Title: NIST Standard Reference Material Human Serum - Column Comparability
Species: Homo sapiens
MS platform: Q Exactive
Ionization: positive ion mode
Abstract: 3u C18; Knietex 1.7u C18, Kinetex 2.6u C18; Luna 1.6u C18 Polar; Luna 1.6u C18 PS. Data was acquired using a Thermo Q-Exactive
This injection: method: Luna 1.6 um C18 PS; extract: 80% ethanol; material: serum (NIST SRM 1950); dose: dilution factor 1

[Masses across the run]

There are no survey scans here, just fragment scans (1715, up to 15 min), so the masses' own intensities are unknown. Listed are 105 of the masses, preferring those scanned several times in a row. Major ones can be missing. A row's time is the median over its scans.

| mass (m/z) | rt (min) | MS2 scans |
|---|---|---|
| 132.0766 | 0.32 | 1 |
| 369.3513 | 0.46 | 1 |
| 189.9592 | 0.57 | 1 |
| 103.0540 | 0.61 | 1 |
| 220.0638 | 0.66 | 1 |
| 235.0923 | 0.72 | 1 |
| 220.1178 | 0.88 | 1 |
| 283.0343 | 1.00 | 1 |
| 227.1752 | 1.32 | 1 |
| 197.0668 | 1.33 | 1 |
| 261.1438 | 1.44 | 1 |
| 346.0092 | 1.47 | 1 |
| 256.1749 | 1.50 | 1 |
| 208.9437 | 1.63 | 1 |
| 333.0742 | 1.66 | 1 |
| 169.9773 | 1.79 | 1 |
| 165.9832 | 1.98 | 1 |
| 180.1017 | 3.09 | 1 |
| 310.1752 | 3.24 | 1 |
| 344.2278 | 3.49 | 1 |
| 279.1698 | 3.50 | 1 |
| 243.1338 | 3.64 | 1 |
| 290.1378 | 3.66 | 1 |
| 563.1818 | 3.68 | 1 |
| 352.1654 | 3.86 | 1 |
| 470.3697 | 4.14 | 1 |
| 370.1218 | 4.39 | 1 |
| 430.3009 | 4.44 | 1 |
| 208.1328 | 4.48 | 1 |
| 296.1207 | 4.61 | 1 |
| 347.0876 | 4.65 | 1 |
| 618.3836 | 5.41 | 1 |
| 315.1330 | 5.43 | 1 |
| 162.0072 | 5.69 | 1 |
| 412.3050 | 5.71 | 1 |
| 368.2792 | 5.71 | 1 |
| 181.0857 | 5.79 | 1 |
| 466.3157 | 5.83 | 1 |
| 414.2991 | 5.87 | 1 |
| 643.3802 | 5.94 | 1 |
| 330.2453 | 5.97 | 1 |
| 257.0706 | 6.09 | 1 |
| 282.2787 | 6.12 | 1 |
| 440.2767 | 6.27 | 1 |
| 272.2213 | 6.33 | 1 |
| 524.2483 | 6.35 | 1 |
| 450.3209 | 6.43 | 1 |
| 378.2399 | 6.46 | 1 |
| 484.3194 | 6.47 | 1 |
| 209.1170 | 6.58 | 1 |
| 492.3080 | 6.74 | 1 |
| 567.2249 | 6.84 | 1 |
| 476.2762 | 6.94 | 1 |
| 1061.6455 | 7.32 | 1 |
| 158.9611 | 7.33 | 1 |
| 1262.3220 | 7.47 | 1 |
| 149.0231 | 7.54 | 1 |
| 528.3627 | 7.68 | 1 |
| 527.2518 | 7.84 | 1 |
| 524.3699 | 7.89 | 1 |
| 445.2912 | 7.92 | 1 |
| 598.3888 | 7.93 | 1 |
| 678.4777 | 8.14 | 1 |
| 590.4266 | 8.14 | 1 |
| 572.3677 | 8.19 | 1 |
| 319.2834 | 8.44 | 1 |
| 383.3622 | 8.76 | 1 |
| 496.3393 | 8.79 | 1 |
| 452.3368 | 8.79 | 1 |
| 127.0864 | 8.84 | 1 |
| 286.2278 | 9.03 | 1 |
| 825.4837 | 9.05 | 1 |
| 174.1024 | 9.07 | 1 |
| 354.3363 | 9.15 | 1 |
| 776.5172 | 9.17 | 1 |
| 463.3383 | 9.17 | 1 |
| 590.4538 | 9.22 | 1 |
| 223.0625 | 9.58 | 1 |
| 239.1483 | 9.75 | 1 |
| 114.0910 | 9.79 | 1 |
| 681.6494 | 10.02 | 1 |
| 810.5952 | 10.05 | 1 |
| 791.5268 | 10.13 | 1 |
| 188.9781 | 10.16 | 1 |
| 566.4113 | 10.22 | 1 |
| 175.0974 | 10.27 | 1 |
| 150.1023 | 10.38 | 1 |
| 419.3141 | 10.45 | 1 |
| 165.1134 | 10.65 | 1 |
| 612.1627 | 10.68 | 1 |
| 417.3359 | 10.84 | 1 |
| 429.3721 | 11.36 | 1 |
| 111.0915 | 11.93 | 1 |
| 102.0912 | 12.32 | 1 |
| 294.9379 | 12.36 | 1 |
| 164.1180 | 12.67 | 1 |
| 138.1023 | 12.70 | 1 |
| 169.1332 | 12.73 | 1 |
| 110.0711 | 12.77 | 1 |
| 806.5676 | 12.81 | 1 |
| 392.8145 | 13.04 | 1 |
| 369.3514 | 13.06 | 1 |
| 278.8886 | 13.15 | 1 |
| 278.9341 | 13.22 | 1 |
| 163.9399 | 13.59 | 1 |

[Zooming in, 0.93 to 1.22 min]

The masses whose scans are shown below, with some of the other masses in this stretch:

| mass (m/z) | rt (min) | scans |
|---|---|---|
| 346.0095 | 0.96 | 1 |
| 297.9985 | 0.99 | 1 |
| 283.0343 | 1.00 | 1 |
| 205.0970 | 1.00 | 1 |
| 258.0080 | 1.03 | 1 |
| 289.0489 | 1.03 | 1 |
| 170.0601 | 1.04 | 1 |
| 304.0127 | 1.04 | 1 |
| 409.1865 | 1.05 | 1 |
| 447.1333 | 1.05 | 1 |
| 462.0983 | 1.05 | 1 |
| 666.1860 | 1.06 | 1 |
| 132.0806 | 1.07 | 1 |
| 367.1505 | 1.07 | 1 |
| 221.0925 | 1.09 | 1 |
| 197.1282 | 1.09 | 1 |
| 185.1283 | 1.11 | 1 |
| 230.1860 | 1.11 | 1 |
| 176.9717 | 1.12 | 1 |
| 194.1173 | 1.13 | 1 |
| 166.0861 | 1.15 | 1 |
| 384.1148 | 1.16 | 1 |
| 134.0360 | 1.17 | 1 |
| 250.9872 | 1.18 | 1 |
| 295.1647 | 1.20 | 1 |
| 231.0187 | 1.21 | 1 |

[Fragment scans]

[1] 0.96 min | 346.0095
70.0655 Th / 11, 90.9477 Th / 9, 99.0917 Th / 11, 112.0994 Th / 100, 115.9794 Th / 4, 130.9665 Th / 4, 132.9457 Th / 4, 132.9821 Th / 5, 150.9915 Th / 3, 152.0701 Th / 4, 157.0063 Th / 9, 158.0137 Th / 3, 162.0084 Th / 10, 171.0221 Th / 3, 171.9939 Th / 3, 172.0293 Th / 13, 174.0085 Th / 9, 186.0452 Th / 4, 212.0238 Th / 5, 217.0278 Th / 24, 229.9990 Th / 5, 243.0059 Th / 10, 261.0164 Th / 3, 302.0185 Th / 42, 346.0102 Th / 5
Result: Low-mass fragments fit 99.0917 C5H11N2+, 70.0655 C4H8N+.

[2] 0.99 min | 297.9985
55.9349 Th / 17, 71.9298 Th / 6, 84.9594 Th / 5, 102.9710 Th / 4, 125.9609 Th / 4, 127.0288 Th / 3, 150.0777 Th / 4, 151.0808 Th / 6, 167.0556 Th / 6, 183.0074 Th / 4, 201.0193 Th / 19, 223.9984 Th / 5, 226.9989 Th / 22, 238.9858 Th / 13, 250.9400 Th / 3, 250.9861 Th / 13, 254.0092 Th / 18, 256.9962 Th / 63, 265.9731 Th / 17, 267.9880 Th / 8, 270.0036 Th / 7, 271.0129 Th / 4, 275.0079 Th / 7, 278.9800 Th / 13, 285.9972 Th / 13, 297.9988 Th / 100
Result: Probably not a sample metabolite as such: iron adduct ion, FeC8H10N4O5+.

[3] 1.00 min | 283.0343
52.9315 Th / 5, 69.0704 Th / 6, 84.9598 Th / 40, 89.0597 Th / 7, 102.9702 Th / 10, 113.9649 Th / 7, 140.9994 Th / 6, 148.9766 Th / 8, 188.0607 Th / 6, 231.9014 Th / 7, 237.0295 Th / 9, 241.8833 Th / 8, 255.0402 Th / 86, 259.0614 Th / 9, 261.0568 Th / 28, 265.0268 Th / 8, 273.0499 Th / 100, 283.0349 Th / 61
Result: Probably not a sample metabolite as such: calcium adduct ion, CaC8H11N4O5+.

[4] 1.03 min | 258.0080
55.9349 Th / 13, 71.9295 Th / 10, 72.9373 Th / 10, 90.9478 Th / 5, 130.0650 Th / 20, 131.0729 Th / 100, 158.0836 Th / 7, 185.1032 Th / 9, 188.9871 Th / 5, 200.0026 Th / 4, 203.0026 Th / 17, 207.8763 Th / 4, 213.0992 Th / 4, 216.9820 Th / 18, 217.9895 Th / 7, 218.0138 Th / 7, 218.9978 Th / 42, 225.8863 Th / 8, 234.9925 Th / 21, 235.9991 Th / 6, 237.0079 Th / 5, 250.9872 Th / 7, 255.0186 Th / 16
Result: Candidate ion formulas, none certain: C11H10Cl2NO2+ 0.90. If C11H10Cl2NO2+: fragments: 218.9978 C9H9Cl2O2+, 216.9820 C9H7Cl2O2+, 203.0026 C9H9Cl2O+, 200.0026 C9H8Cl2N+, 188.9871 C8H7Cl2O+, 130.0650 C9H8N+.

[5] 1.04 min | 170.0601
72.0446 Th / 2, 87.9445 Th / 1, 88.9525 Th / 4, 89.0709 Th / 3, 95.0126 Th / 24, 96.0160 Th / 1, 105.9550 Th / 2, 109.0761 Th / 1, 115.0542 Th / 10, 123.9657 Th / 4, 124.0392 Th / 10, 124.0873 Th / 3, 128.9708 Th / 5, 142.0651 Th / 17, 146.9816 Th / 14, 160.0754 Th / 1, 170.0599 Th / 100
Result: Ion formula C11H8NO+; adduct and structure open. This scan alone may not settle the call.

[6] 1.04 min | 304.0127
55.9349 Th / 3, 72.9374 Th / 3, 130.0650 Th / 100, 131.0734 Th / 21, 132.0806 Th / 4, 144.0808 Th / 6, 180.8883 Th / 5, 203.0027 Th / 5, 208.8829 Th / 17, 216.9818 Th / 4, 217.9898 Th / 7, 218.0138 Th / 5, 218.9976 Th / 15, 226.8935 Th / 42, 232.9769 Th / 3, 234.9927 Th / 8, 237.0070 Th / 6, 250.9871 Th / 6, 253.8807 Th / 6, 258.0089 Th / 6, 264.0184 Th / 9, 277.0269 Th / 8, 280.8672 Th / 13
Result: No confident match or formula.

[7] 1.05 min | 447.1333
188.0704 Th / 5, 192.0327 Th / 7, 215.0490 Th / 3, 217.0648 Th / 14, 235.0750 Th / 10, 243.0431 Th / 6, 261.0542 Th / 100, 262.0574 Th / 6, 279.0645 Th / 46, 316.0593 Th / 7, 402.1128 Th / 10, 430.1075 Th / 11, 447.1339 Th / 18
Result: Candidate ion formulas, none certain: C20H23N4O6S+ 0.74. If C20H23N4O6S+: peaks explained: 430.1075 C20H20N3O6S+, 402.1128 C19H20N3O5S+, 192.0327 C6H10NO4S+, 188.0704 C11H10NO2+. Losses from the precursor: NH3 to 430.1075.

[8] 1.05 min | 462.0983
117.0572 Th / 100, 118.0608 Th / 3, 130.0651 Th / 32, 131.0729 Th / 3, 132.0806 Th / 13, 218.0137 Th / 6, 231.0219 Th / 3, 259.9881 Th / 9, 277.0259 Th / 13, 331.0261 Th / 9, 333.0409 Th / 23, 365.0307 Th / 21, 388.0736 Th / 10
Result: Low-mass fragments fit 132.0806 C9H10N+, 130.0651 C9H8N+.

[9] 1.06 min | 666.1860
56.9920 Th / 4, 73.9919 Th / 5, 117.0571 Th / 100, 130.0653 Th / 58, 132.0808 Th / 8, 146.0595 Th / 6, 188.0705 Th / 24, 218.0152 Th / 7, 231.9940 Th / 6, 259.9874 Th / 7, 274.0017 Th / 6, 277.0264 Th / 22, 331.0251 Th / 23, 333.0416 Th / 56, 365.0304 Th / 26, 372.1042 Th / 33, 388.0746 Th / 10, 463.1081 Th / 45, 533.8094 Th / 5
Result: Losses from the precursor: C8H13NO5 to 463.1081. Low-mass fragments fit 132.0808 C9H10N+, 130.0653 C9H8N+.

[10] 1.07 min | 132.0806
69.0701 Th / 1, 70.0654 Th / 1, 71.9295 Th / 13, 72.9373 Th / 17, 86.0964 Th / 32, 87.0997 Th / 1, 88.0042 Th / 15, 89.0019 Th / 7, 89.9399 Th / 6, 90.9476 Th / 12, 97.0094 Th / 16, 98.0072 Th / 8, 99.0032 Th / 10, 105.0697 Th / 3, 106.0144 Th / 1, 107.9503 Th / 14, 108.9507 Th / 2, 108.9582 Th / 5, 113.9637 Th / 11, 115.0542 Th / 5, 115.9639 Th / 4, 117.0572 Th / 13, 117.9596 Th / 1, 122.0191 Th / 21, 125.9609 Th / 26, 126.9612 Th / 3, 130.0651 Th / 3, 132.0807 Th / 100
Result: Best ion formula, uncertain: C9H10N+. Some main peaks are unassigned, so the spectrum may be mixed.

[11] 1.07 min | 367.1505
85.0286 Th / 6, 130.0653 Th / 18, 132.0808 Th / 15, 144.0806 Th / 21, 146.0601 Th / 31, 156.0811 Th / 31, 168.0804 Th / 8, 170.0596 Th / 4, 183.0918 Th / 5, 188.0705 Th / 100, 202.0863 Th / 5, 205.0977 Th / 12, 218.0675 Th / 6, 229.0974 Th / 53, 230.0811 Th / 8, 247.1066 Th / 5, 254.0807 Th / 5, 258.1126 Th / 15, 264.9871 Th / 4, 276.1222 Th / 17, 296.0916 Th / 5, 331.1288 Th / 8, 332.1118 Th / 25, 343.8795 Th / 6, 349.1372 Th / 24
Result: [M+H]+ of C17H22N2O7. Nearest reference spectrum 1-beta-D-Glucopyranosyl-L-tryptophan, C1(O)C(O)C(CO)OC(n2cc(CC(N)C(=O)O)c3ccccc32)C1O; the fit is partial, so an isomer is as likely.
Assigned peaks: 332.1118 C17H18NO6+ (H2O + NH3 lost); 276.1222 C15H18NO4+ (C2H5NO3 lost); 258.1126 C15H16NO3+; 230.0811 C13H12NO3+; 229.0974 C13H13N2O2+; 202.0863 C12H12NO2+; 188.0705 C11H10NO2+; 183.0918 C12H11N2+; 170.0596 C11H8NO+; 168.0804 C12H10N+; 156.0811 C11H10N+; 146.0601 C9H8NO+; 144.0806 C10H10N+; 132.0808 C9H10N+; 130.0653 C9H8N+; 85.0286 C4H5O2+

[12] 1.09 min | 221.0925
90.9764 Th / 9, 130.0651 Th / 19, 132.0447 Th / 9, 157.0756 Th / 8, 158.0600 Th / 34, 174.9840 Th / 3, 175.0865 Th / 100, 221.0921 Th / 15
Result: [M+H]+ of C11H12N2O3; best candidate, uncertain: Oxindolylalanine, NC(CC1C(=O)Nc2ccccc21)C(=O)O. Class: Indoles and derivatives.
Assigned peaks: 221.0921 C11H13N2O3+ precursor; 175.0865 C10H11N2O+ (CH2O2 lost); 158.0600 C10H8NO+ (CH5NO2 lost); 157.0756 C10H9N2+ (CH2O2 + H2O lost); 132.0447 C8H6NO+ (C3H7NO2 lost); 130.0651 C9H8N+ (C2H5NO3 lost)
Structure candidates for C11H12N2O3 [M+H]+, most likely first: Oxindolylalanine, NC(CC1C(=O)Nc2ccccc21)C(=O)O 0.64; O=C(O)C1CC2c3ccccc3NOC2N1 0.04; 2-(3-amino-2-oxo-3,4-dihydro-1H-quinolin-4-yl)acetic acid, NC1C(=O)Nc2ccccc2C1CC(=O)O 0.04; O=C(O)C1CC2(O)c3ccccc3NC2N1 0.03; something else 0.25

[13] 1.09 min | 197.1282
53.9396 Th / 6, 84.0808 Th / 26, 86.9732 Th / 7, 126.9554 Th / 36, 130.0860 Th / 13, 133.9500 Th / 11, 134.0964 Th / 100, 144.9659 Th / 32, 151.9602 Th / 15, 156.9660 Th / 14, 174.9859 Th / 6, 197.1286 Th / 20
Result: Best ion formula, uncertain: C10H17N2O2+.
Assigned peaks: 197.1286 C10H17N2O2+ precursor; 134.0964 C9H12N+ (CH5NO2 lost); 130.0860 C6H12NO2+ (C4H5N lost); 84.0808 C5H10N+

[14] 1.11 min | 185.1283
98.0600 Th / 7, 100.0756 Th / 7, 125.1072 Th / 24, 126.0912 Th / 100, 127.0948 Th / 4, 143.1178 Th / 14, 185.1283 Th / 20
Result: Ion formula C9H17N2O2+; adduct and structure open.
Assigned peaks: 185.1283 C9H17N2O2+ precursor; 143.1178 C7H15N2O+ (C2H2O lost); 126.0912 C7H12NO+ (C2H5NO lost); 125.1072 C7H13N2+ (C2H4O2 lost); 100.0756 C5H10NO+ (C4H7NO lost); 98.0600 C5H8NO+ (C4H9NO lost)

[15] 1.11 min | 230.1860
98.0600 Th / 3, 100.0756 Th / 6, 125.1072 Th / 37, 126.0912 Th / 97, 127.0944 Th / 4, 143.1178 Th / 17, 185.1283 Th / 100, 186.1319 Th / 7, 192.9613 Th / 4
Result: Ion formula C11H24N3O2+; adduct and structure open. Class: Carboxylic acids and derivatives.
Assigned peaks: 185.1283 C9H17N2O2+ (C2H7N lost); 143.1178 C7H15N2O+ (C4H9NO lost); 126.0912 C7H12NO+; 125.1072 C7H13N2+; 100.0756 C5H10NO+

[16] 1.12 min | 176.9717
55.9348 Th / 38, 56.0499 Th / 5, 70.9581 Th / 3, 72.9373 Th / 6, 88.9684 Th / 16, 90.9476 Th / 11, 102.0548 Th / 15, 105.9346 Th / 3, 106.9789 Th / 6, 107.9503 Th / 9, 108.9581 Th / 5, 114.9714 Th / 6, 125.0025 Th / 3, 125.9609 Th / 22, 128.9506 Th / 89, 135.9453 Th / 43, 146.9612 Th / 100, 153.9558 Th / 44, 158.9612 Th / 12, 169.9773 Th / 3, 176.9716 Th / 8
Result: Likely inorganic or metal-containing ion.

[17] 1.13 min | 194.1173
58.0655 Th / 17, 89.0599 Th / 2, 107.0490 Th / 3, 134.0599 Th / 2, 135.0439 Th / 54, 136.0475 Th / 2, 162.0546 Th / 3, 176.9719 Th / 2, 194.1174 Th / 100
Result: Likely formula C11H16NO2 ([M]+, ion C11H16NO2+).
Assigned peaks: 194.1174 C11H16NO2+ precursor; 135.0439 C8H7O2+ (C3H9N lost); 134.0599 C8H8NO+ (C3H8O lost); 107.0490 C7H7O+ (C4H9NO lost); 58.0655 C3H8N+
Structure candidates for C11H16NO2 [M]+, most likely first: (4-carboxyphenyl)methyl-trimethylazanium, C[N+](C)(C)Cc1ccc(C(=O)O)cc1 0.55; (3-carboxyphenyl)methyl-trimethylazanium, C[N+](C)(C)Cc1cccc(C(=O)O)c1 0.06; something else 0.39

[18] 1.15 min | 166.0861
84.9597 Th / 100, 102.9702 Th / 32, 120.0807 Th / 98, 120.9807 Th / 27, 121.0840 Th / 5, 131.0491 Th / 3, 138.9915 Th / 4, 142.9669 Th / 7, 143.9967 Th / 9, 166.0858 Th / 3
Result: Ion formula C9H12NO2+; adduct and structure open. Some main peaks are unassigned, so the spectrum may be mixed.

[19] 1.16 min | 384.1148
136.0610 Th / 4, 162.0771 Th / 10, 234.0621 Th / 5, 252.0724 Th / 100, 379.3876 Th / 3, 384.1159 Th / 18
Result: Neutral formula C14H17N5O8 ([M+H]+); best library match S-N6-succinyladenosine, SMILES O=C(O)CC(Nc1ncnc2c1ncn2C1OC(CO)C(O)C1O)C(=O)O. Class: Purine nucleosides.
Assigned peaks: 384.1159 C14H18N5O8+ precursor; 252.0724 C9H10N5O4+; 234.0621 C9H8N5O3+; 162.0771 C7H8N5+

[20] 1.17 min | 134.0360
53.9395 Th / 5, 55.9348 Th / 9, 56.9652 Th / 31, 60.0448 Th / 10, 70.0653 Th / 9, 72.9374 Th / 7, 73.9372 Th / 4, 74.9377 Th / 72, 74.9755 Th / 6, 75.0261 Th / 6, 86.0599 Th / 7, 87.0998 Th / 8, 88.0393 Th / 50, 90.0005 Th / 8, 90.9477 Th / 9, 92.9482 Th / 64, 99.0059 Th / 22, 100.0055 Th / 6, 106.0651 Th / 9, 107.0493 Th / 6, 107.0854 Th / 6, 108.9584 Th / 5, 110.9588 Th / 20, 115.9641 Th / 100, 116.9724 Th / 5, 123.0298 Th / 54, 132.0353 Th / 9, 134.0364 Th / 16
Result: Low-mass fragments fit 86.0599 C4H8NO+, 70.0653 C4H8N+, 60.0448 C2H6NO+.

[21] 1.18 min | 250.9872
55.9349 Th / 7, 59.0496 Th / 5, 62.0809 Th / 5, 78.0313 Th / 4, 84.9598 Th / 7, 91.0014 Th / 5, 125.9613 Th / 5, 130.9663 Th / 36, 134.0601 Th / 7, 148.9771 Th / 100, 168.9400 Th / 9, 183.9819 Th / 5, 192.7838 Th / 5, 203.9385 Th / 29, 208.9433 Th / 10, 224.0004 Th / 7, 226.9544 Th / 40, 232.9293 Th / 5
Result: Likely inorganic or metal-containing ion.

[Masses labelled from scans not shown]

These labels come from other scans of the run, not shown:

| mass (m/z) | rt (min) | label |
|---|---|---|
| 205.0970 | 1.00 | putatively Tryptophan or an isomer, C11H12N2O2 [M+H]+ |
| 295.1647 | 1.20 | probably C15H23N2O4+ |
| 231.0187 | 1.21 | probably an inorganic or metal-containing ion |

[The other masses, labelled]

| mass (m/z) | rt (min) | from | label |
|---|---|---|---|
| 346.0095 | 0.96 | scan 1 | not assigned |
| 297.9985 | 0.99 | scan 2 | probably an iron adduct ion |
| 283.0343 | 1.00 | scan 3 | probably a calcium adduct ion |
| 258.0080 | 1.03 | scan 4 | not assigned |
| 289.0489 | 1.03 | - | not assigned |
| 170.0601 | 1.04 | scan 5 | probably C11H8NO+ |
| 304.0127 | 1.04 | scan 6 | not assigned |
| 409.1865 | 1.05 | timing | probably [2M+H]+ of the molecule that gives 205.0970 (putatively Tryptophan or an isomer) |
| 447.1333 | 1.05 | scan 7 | not assigned |
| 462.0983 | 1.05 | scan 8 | not assigned |
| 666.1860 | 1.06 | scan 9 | not assigned |
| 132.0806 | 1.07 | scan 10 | tentatively C9H10N+ (the spectrum may be mixed) |
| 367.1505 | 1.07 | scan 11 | tentatively 1-beta-D-Glucopyranosyl-L-tryptophan or an isomer, C17H22N2O7 [M+H]+ |
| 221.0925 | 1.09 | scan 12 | tentatively Oxindolylalanine, C11H12N2O3 [M+H]+ |
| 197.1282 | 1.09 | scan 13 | tentatively C10H17N2O2+ |
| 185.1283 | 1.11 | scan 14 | C9H17N2O2+ |
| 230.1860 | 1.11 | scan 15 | C11H24N3O2+ |
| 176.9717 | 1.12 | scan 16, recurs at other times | probably an inorganic or metal-containing ion (perhaps background, or a peak's tail) |
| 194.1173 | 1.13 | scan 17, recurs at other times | probably C11H16NO2 [M]+ (perhaps background, or a peak's tail) |
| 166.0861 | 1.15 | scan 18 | probably C9H12NO2+ (the spectrum may be mixed) |
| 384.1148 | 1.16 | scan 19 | putatively S-N6-succinyladenosine, C14H17N5O8 [M+H]+ |
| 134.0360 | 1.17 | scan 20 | not assigned |
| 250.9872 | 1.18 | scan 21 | probably an inorganic or metal-containing ion |

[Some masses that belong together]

- At 1.00 min, 2 masses probably come from one molecule, putatively Tryptophan or an isomer (C11H12N2O2): 205.0970 [M+H]+ and 409.1865 [2M+H]+.